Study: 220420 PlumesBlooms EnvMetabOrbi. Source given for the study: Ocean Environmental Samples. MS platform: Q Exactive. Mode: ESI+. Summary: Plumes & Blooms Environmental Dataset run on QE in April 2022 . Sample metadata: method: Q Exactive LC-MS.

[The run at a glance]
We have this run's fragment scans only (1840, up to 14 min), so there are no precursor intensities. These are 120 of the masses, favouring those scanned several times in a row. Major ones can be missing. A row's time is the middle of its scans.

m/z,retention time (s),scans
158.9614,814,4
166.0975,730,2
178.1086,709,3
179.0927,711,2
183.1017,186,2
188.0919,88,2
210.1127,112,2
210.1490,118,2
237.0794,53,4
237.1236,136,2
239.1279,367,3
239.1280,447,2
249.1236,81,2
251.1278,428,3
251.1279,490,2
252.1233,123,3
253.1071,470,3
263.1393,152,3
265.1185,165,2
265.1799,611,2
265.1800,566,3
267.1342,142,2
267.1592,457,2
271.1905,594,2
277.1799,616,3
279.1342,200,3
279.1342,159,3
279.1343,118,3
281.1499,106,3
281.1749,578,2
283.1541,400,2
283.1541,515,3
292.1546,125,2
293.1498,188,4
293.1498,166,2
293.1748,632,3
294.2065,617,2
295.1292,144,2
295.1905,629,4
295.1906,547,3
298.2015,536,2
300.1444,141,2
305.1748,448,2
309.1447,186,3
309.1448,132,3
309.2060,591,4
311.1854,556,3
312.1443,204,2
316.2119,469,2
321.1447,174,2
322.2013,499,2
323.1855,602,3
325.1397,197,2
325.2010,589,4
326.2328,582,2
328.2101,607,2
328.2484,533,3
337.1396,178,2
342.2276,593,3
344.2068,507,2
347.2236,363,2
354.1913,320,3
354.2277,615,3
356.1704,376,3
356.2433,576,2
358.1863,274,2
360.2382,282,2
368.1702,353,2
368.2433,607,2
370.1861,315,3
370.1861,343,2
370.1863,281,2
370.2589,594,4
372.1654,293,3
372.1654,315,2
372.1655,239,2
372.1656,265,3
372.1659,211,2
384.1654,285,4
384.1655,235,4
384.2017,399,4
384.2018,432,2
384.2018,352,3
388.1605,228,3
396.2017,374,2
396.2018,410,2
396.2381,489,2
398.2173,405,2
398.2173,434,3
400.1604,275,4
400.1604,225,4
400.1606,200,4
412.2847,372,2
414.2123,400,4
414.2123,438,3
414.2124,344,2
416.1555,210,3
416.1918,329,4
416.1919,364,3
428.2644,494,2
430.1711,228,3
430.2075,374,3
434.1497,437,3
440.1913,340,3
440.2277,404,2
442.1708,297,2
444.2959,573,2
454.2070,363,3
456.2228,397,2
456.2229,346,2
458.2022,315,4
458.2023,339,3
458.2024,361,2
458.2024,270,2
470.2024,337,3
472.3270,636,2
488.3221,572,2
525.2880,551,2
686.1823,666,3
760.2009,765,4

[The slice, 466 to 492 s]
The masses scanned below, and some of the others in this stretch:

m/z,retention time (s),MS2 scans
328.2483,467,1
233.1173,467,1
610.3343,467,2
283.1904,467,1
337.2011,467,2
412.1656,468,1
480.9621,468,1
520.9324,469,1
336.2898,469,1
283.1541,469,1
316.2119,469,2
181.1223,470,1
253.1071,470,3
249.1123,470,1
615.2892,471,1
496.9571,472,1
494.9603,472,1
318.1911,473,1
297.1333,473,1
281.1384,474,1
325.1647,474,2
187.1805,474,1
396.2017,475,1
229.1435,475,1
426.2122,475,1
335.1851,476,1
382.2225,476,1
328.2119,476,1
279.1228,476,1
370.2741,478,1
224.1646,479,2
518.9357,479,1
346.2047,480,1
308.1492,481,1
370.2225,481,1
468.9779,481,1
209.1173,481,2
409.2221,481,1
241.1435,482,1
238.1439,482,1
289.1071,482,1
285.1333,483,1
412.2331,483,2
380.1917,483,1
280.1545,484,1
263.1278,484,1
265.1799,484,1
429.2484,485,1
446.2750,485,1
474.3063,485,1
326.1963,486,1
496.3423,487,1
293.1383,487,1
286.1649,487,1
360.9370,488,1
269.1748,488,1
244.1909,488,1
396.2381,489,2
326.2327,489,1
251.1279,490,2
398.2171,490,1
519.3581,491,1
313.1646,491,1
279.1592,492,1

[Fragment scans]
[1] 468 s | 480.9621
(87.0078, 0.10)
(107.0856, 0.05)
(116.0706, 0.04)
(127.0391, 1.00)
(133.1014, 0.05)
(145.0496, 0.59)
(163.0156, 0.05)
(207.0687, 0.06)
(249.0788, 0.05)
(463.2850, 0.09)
Low-mass fragments fit 145.0496 C6H9O4+, 127.0391 C6H7O3+, 107.0856 C8H11+, 87.0078 C3H3O3+. Formula: undetermined. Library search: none.

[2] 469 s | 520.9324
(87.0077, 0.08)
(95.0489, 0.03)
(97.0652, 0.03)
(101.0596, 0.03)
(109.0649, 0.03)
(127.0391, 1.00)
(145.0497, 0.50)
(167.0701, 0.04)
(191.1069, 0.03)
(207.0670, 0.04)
Low-mass fragments fit 145.0497 C6H9O4+, 127.0391 C6H7O3+, 87.0077 C3H3O3+. Formula: undetermined. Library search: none.

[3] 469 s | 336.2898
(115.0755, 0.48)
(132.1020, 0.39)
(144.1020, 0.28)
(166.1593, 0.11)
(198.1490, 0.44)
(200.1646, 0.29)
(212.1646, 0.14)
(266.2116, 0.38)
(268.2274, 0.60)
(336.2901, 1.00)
Ion C21H38NO2+, likely [M+H]+ of C21H37NO2; structure open.
Fragment ions: m/z 336.2901 C21H38NO2+ (precursor) | m/z 268.2274 C16H30NO2+ (loss of C5H8) | m/z 266.2116 C16H28NO2+ (loss of C5H10) | m/z 212.1646 C12H22NO2+ | m/z 200.1646 C11H22NO2+ | m/z 198.1490 C11H20NO2+ | m/z 166.1593 C11H20N+ | m/z 144.1020 C7H14NO2+ | m/z 132.1020 C6H14NO2+ | m/z 115.0755 C6H11O2+

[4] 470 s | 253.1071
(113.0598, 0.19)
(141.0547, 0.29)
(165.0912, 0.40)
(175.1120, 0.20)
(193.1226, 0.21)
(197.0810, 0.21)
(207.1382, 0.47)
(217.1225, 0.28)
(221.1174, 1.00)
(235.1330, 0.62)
The ion is C13H17O5+. A better scan would help confirm this.

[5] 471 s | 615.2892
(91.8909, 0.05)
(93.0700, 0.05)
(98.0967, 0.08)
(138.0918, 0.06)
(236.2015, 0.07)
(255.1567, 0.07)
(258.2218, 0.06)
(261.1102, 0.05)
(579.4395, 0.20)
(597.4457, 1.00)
Ion formula probably C30H44N2NaO10+. Another ion of the same compound would help confirm this.

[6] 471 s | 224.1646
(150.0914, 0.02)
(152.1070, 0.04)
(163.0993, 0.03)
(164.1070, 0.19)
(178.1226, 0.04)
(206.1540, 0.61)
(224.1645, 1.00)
Ion C13H22NO2+, likely [M+H]+ of C13H21NO2; structure open.
Fragment ions: m/z 224.1645 C13H22NO2+ (precursor) | m/z 206.1540 C13H20NO+ (loss of H2O) | m/z 178.1226 C11H16NO+ (loss of C2H6O) | m/z 164.1070 C10H14NO+ (loss of C3H8O) | m/z 152.1070 C9H14NO+ (loss of C4H8O) | m/z 150.0914 C9H12NO+ (loss of C4H10O)

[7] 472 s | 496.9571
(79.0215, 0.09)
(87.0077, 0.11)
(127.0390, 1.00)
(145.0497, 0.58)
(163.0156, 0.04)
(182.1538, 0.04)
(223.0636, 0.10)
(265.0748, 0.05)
Low-mass fragments fit 145.0497 C6H9O4+, 127.0390 C6H7O3+, 87.0077 C3H3O3+. Formula: undetermined. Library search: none.

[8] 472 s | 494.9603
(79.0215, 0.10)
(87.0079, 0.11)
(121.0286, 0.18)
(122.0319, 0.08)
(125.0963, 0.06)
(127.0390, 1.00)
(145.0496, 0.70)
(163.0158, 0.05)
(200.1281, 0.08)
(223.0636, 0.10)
Low-mass fragments fit 145.0496 C6H9O4+, 127.0390 C6H7O3+, 125.0963 C8H13O+, 87.0079 C3H3O3+. Formula: undetermined. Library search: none.

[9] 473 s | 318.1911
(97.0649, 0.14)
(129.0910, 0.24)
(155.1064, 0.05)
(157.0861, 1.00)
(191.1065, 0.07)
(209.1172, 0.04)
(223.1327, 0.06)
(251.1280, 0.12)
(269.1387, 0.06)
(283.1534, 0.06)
Ion formula probably C15H28NO6+.
Fragment ions: m/z 283.1534 C15H23O5+ (loss of H2O + NH3) | m/z 269.1387 C14H21O5+ | m/z 251.1280 C14H19O4+ | m/z 223.1327 C13H19O3+ | m/z 191.1065 C12H15O2+ | m/z 157.0861 C8H13O3+ | m/z 155.1064 C9H15O2+ | m/z 129.0910 C7H13O2+ | m/z 97.0649 C6H9O+

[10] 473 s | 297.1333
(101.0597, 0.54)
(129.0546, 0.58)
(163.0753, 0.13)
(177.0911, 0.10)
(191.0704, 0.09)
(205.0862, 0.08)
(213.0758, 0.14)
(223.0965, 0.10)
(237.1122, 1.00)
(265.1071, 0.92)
Ion C15H21O6+, likely [M+H]+ of C15H20O6; structure open.
Fragment ions: m/z 265.1071 C14H17O5+ (loss of CH4O) | m/z 237.1122 C13H17O4+ (loss of C2H4O2) | m/z 223.0965 C12H15O4+ (loss of C3H6O2) | m/z 213.0758 C10H13O5+ (loss of C5H8O) | m/z 205.0862 C12H13O3+ (loss of C3H8O3) | m/z 191.0704 C11H11O3+ | m/z 177.0911 C11H13O2+ | m/z 163.0753 C10H11O2+ | m/z 129.0546 C6H9O3+ | m/z 101.0597 C5H9O2+

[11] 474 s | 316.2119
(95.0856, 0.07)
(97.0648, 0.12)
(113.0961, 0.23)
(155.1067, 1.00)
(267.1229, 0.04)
Ion C16H30NO5+, likely [M+NH4]+ of C16H26O5; structure open.
Fragment ions: m/z 155.1067 C9H15O2+ | m/z 113.0961 C7H13O+ | m/z 97.0648 C6H9O+ | m/z 95.0856 C7H11+

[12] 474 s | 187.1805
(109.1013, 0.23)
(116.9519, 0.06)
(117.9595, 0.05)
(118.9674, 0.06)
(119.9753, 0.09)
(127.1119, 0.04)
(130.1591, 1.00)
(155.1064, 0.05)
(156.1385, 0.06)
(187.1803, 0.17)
Ion formula probably C10H23N2O+. This spectrum alone may not be enough to confirm it.
Ranked candidates for C10H22N2O [M+H]+: 1,1-dibutyl-3-methylurea, CCCCN(CCCC)C(=O)NC, p=23% | none of these, p=77%
Fragment ions: m/z 187.1803 C10H23N2O+ (precursor) | m/z 156.1385 C9H18NO+ (loss of CH5N) | m/z 130.1591 C8H20N+ (loss of C2H3NO) | m/z 127.1119 C8H15O+ (loss of C2H8N2) | m/z 109.1013 C8H13+

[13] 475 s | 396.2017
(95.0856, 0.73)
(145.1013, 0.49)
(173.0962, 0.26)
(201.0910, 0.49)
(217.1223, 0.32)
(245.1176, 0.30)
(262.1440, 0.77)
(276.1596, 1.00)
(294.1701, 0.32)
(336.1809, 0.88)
The ion is C20H30NO7+. Likely class: Carboxylic acids and derivatives.
Fragment ions: m/z 336.1809 C18H26NO5+ (loss of C2H4O2) | m/z 294.1701 C16H24NO4+ | m/z 276.1596 C16H22NO3+ | m/z 262.1440 C15H20NO3+ | m/z 245.1176 C15H17O3+ | m/z 217.1223 C14H17O2+ | m/z 201.0910 C13H13O2+ | m/z 173.0962 C12H13O+ | m/z 145.1013 C11H13+ | m/z 95.0856 C7H11+

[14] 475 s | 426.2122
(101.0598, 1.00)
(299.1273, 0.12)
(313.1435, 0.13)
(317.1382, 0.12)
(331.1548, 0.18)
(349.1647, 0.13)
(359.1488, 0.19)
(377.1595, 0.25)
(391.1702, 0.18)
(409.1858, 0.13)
Ion C21H32NO8+, likely [M+NH4]+ of C21H28O8; structure open.
Fragment ions: m/z 409.1858 C21H29O8+ (loss of NH3) | m/z 377.1595 C20H25O7+ | m/z 359.1488 C20H23O6+ | m/z 349.1647 C19H25O6+ (loss of C2H7NO2) | m/z 331.1548 C19H23O5+ | m/z 317.1382 C18H21O5+ | m/z 313.1435 C19H21O4+ | m/z 299.1273 C18H19O4+ | m/z 101.0598 C5H9O2+

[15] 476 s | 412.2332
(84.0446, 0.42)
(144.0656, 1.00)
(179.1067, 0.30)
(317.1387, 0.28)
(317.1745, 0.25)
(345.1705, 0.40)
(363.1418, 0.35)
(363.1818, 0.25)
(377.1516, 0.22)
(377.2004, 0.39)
The ion is C21H34NO7+.
Fragment ions: m/z 345.1705 C20H25O5+ | m/z 317.1745 C19H25O4+ | m/z 317.1387 C18H21O5+ | m/z 179.1067 C11H15O2+ | m/z 144.0656 C6H10NO3+ | m/z 84.0446 C4H6NO+

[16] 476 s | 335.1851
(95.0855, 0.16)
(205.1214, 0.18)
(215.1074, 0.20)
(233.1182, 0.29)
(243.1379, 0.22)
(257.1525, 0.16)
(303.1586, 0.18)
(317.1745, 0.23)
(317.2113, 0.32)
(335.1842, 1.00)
Ion formula probably C19H27O5+.
Fragment ions: m/z 335.1842 C19H27O5+ (precursor) | m/z 317.1745 C19H25O4+ (loss of H2O) | m/z 303.1586 C18H23O4+ (loss of CH4O) | m/z 243.1379 C16H19O2+ (loss of C3H8O3) | m/z 233.1182 C14H17O3+ | m/z 215.1074 C14H15O2+ | m/z 95.0855 C7H11+

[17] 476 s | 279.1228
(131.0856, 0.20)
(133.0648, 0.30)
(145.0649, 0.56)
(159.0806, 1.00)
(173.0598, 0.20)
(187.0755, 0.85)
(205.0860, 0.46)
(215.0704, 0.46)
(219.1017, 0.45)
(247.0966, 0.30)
Ion formula probably C15H19O5+. This spectrum alone may not be enough to confirm it.
Fragment ions: m/z 247.0966 C14H15O4+ (loss of CH4O) | m/z 219.1017 C13H15O3+ (loss of C2H4O2) | m/z 215.0704 C13H11O3+ | m/z 205.0860 C12H13O3+ (loss of C3H6O2) | m/z 187.0755 C12H11O2+ (loss of C3H8O3) | m/z 173.0598 C11H9O2+ | m/z 159.0806 C11H11O+ | m/z 145.0649 C10H9O+ | m/z 133.0648 C9H9O+ | m/z 131.0856 C10H11+

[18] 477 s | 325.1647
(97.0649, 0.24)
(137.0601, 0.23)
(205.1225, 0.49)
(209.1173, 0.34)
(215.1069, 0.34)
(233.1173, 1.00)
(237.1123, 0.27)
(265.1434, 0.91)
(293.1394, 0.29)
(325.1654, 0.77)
Ion C17H25O6+, likely [M+H]+ of C17H24O6; structure open.
Fragment ions: m/z 325.1654 C17H25O6+ (precursor) | m/z 293.1394 C16H21O5+ (loss of CH4O) | m/z 265.1434 C15H21O4+ (loss of C2H4O2) | m/z 237.1123 C13H17O4+ (loss of C4H8O2) | m/z 233.1173 C14H17O3+ (loss of C3H8O3) | m/z 215.1069 C14H15O2+ | m/z 209.1173 C12H17O3+ | m/z 205.1225 C13H17O2+ | m/z 137.0601 C8H9O2+ | m/z 97.0649 C6H9O+

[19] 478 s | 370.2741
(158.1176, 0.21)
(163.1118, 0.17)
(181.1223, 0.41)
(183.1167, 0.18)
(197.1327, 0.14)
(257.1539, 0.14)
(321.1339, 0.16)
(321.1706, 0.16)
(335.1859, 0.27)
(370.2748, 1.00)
Low-mass fragments fit 163.1118 C11H15O+, 158.1176 C8H16NO2+. Formula: undetermined. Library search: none.

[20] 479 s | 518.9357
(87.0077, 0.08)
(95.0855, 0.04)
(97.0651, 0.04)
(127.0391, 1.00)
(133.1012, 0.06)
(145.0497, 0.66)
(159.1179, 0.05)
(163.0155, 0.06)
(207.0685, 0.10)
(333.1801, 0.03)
Low-mass fragments fit 145.0497 C6H9O4+, 133.1012 C10H13+, 127.0391 C6H7O3+, 87.0077 C3H3O3+. Formula: undetermined. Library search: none.

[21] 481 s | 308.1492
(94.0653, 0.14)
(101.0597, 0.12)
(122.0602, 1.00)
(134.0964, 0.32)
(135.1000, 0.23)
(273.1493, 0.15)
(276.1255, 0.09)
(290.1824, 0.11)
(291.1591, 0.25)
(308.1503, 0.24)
Ion C16H22NO5+, likely [M+H]+ of C16H21NO5; structure open.
Fragment ions: m/z 308.1503 C16H22NO5+ (precursor) | m/z 134.0964 C9H12N+ | m/z 122.0602 C7H8NO+ | m/z 101.0597 C5H9O2+ | m/z 94.0653 C6H8N+

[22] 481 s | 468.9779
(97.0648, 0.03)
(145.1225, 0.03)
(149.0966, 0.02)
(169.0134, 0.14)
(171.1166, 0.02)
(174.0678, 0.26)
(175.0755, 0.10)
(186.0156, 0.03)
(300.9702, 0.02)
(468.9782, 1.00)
Low-mass fragments fit 171.1166 C13H15+, 149.0966 C10H13O+, 145.1225 C8H17O2+, 97.0648 C6H9O+. Formula: undetermined. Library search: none.

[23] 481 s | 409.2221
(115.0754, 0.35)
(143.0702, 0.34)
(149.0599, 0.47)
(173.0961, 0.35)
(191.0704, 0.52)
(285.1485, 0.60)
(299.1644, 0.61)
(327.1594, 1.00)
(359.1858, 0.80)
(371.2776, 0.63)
Ion C22H33O7+, likely [M+H]+ of C22H32O7; structure open.
Fragment ions: m/z 359.1858 C21H27O5+ | m/z 327.1594 C20H23O4+ | m/z 299.1644 C19H23O3+ | m/z 191.0704 C11H11O3+ | m/z 173.0961 C12H13O+ | m/z 149.0599 C9H9O2+ | m/z 143.0702 C7H11O3+ | m/z 115.0754 C6H11O2+

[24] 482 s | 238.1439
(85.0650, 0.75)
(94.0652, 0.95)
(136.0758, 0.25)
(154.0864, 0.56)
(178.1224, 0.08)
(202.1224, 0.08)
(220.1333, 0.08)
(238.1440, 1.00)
The ion is C13H20NO3+.
Fragment ions: m/z 238.1440 C13H20NO3+ (precursor) | m/z 220.1333 C13H18NO2+ (loss of H2O) | m/z 202.1224 C13H16NO+ (loss of 2 H2O) | m/z 178.1224 C11H16NO+ (loss of C2H4O2) | m/z 154.0864 C8H12NO2+ (loss of C5H8O) | m/z 136.0758 C8H10NO+ | m/z 94.0652 C6H8N+ | m/z 85.0650 C5H9O+

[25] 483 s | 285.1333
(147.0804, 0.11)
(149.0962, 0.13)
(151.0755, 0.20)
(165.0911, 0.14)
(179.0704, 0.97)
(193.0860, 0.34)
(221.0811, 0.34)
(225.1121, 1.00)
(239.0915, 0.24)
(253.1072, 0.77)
Ion C14H21O6+, likely [M+H]+ of C14H20O6; structure open.
Fragment ions: m/z 253.1072 C13H17O5+ (loss of CH4O) | m/z 239.0915 C12H15O5+ (loss of C2H6O) | m/z 225.1121 C12H17O4+ (loss of C2H4O2) | m/z 221.0811 C12H13O4+ | m/z 193.0860 C11H13O3+ (loss of C3H8O3) | m/z 179.0704 C10H11O3+ | m/z 165.0911 C10H13O2+ | m/z 151.0755 C9H11O2+ | m/z 149.0962 C10H13O+ | m/z 147.0804 C10H11O+

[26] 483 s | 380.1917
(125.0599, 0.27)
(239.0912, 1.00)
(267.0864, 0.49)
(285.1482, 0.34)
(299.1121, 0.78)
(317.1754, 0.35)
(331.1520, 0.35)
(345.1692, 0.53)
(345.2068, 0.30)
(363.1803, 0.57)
Ion formula probably C16H30NO9+. Another ion of the same compound would help confirm this. Some main peaks are unassigned, so the spectrum may be mixed.

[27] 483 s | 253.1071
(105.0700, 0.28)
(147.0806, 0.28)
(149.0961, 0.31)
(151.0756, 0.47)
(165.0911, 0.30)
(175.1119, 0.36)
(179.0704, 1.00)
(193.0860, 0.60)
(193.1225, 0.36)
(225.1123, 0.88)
The ion is C13H17O5+.
Fragment ions: m/z 225.1123 C12H17O4+ (loss of CO) | m/z 193.0860 C11H13O3+ (loss of C2H4O2) | m/z 179.0704 C10H11O3+ (loss of C3H6O2) | m/z 175.1119 C12H15O+ (loss of CH2O4) | m/z 165.0911 C10H13O2+ (loss of C3H4O3) | m/z 151.0756 C9H11O2+ | m/z 149.0961 C10H13O+ | m/z 147.0806 C10H11O+ | m/z 105.0700 C8H9+

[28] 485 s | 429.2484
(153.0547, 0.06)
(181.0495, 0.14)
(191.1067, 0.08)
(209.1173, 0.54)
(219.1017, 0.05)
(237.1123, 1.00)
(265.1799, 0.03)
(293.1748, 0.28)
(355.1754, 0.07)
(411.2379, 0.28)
The ion is C22H37O8+.
Fragment ions: m/z 411.2379 C22H35O7+ (loss of H2O) | m/z 355.1754 C18H27O7+ (loss of C4H10O) | m/z 293.1748 C17H25O4+ | m/z 237.1123 C13H17O4+ | m/z 219.1017 C13H15O3+ | m/z 209.1173 C12H17O3+ | m/z 191.1067 C12H15O2+ | m/z 181.0495 C9H9O4+ | m/z 153.0547 C8H9O3+

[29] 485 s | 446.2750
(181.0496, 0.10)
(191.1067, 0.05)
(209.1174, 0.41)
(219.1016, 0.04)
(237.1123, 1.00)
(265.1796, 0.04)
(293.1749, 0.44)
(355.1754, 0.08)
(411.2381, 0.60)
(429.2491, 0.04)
Ion C22H40NO8+, likely [M+NH4]+ of C22H36O8; structure open.
Fragment ions: m/z 429.2491 C22H37O8+ (loss of NH3) | m/z 411.2381 C22H35O7+ (loss of H2O + NH3) | m/z 237.1123 C13H17O4+ | m/z 219.1016 C13H15O3+ | m/z 209.1174 C12H17O3+ | m/z 191.1067 C12H15O2+ | m/z 181.0496 C9H9O4+

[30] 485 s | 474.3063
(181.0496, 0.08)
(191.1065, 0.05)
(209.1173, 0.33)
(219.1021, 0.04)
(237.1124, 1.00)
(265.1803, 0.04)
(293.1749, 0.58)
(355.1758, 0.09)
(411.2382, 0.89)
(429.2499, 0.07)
Ion formula probably C24H44NO8+. This spectrum alone may not be enough to confirm it.
Fragment ions: m/z 429.2499 C22H37O8+ (loss of C2H7N) | m/z 411.2382 C22H35O7+ | m/z 237.1124 C13H17O4+ | m/z 209.1173 C12H17O3+ | m/z 191.1065 C12H15O2+ | m/z 181.0496 C9H9O4+

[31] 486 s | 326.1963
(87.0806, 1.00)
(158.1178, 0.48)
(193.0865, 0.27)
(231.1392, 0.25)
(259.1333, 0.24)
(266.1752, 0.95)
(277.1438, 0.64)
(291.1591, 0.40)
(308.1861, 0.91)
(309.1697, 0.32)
The ion is C17H28NO5+.
Fragment ions: m/z 309.1697 C17H25O5+ (loss of NH3) | m/z 308.1861 C17H26NO4+ (loss of H2O) | m/z 291.1591 C17H23O4+ (loss of H2O + NH3) | m/z 277.1438 C16H21O4+ | m/z 266.1752 C15H24NO3+ (loss of C2H4O2) | m/z 259.1333 C16H19O3+ | m/z 193.0865 C11H13O3+ | m/z 158.1178 C8H16NO2+ | m/z 87.0806 C5H11O+

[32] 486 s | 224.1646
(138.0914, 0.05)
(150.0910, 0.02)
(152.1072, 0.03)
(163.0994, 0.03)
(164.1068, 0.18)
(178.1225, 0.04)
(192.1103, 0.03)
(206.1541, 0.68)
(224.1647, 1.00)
Ion C13H22NO2+, likely [M+H]+ of C13H21NO2; structure open.
Fragment ions: m/z 224.1647 C13H22NO2+ (precursor) | m/z 206.1541 C13H20NO+ (loss of H2O) | m/z 178.1225 C11H16NO+ (loss of C2H6O) | m/z 164.1068 C10H14NO+ (loss of C3H8O) | m/z 152.1072 C9H14NO+ (loss of C4H8O) | m/z 138.0914 C8H12NO+ (loss of C5H10O)

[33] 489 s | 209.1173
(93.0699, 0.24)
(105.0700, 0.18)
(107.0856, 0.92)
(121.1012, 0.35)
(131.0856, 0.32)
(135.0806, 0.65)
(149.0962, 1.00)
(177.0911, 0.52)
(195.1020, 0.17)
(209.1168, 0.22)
Level 3: related to the [M+H]+ ion of Methyl jasmonate, CCC=CCC1C(=O)CCC1CC(=O)OC, with -CH4 (-16.0313 Da). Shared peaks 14, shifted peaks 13. That gives C12H16O3 ([M+H]+). Treat the relationship as a lead only.
Fragment ions: m/z 209.1168 C12H17O3+ (precursor) | m/z 177.0911 C11H13O2+ (loss of CH4O) | m/z 149.0962 C10H13O+ (loss of C2H4O2) | m/z 135.0806 C9H11O+ (loss of C3H6O2) | m/z 131.0856 C10H11+ (loss of C2H6O3) | m/z 121.1012 C9H13+ (loss of C3H4O3) | m/z 107.0856 C8H11+ | m/z 105.0700 C8H9+ | m/z 93.0699 C7H9+

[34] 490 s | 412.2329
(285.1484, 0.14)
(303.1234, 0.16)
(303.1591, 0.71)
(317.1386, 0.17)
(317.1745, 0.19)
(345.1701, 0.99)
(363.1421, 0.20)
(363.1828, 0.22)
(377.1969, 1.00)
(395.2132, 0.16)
Ion C21H34NO7+, likely [M+NH4]+ of C21H30O7; structure open.
Fragment ions: m/z 377.1969 C21H29O6+ (loss of H2O + NH3) | m/z 345.1701 C20H25O5+ | m/z 317.1745 C19H25O4+ | m/z 317.1386 C18H21O5+ | m/z 303.1591 C18H23O4+ | m/z 285.1484 C18H21O3+

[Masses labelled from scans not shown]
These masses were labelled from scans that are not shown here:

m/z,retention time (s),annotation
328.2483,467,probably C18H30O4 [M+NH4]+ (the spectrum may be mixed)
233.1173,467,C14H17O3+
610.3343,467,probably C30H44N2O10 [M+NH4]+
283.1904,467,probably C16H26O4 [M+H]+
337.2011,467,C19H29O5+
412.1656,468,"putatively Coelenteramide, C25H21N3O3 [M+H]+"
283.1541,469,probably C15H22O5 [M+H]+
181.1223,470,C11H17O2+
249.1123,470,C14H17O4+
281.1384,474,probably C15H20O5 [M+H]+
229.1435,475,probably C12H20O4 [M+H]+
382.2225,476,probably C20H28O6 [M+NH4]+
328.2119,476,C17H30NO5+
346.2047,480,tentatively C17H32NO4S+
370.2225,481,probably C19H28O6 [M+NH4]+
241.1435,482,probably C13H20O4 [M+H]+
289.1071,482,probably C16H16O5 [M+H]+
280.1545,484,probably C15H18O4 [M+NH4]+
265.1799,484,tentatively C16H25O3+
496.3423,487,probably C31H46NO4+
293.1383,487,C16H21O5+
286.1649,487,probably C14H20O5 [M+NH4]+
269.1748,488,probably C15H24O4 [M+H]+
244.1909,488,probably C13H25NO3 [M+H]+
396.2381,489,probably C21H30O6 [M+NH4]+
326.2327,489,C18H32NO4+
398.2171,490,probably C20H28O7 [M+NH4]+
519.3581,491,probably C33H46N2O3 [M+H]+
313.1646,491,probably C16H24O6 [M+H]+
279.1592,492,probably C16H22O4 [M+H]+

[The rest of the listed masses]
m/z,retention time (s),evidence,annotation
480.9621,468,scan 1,unknown
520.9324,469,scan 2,unknown
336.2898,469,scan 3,probably C21H37NO2 [M+H]+
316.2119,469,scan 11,probably C16H26O5 [M+NH4]+
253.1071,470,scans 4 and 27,probably C13H17O5+
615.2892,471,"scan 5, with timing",probably [M+Na]+ of the molecule that gives 610.3343 (C30H44N2O10)
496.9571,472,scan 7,unknown
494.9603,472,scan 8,unknown
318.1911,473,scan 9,tentatively C15H28NO6+
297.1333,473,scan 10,probably C15H20O6 [M+H]+
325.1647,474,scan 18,probably C17H24O6 [M+H]+
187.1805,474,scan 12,tentatively C10H23N2O+
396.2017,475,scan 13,C20H30NO7+
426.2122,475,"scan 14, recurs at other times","probably C21H28O8 [M+NH4]+ (perhaps background, or a peak's tail)"
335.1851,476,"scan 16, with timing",probably [M+H-H2O]+ of the molecule that gives 370.2225 (C19H28O6)
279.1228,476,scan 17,tentatively C15H19O5+
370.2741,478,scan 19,unknown
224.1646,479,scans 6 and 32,probably C13H21NO2 [M+H]+
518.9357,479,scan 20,unknown
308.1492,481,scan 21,probably C16H21NO5 [M+H]+
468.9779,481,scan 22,unknown
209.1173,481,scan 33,probably C12H16O3 [M+H]+
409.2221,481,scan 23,probably C22H32O7 [M+H]+
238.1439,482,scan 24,C13H20NO3+
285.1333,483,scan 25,probably C14H20O6 [M+H]+
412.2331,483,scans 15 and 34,probably C21H30O7 [M+NH4]+
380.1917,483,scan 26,tentatively C16H30NO9+ (the spectrum may be mixed)
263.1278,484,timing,probably [M+H]+ of the molecule that gives 280.1545 (C15H18O4)
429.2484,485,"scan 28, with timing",probably [M+H]+ of the molecule that gives 446.2750 (C22H36O8)
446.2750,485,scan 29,probably C22H36O8 [M+NH4]+
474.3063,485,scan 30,tentatively C24H44NO8+
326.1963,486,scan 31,C17H28NO5+
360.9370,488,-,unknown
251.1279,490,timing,probably [M+H-H2O]+ of the molecule that gives 286.1649 (C14H20O5)

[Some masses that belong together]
- At 467 s, 2 masses probably come from one molecule, C30H44N2O10: 610.3343 [M+NH4]+ and 615.2892 [M+Na]+.
- At 481 s, 2 masses probably come from one molecule, C19H28O6: 370.2225 [M+NH4]+ and 335.1851 [M+H-H2O]+.
- At 484 s, 2 masses probably come from one molecule, C15H18O4: 280.1545 [M+NH4]+ and 263.1278 [M+H]+.
- At 485 s, 2 masses probably come from one molecule, C22H36O8: 446.2750 [M+NH4]+ and 429.2484 [M+H]+.
- At 487 s, 2 masses probably come from one molecule, C14H20O5: 286.1649 [M+NH4]+ and 251.1279 [M+H-H2O]+.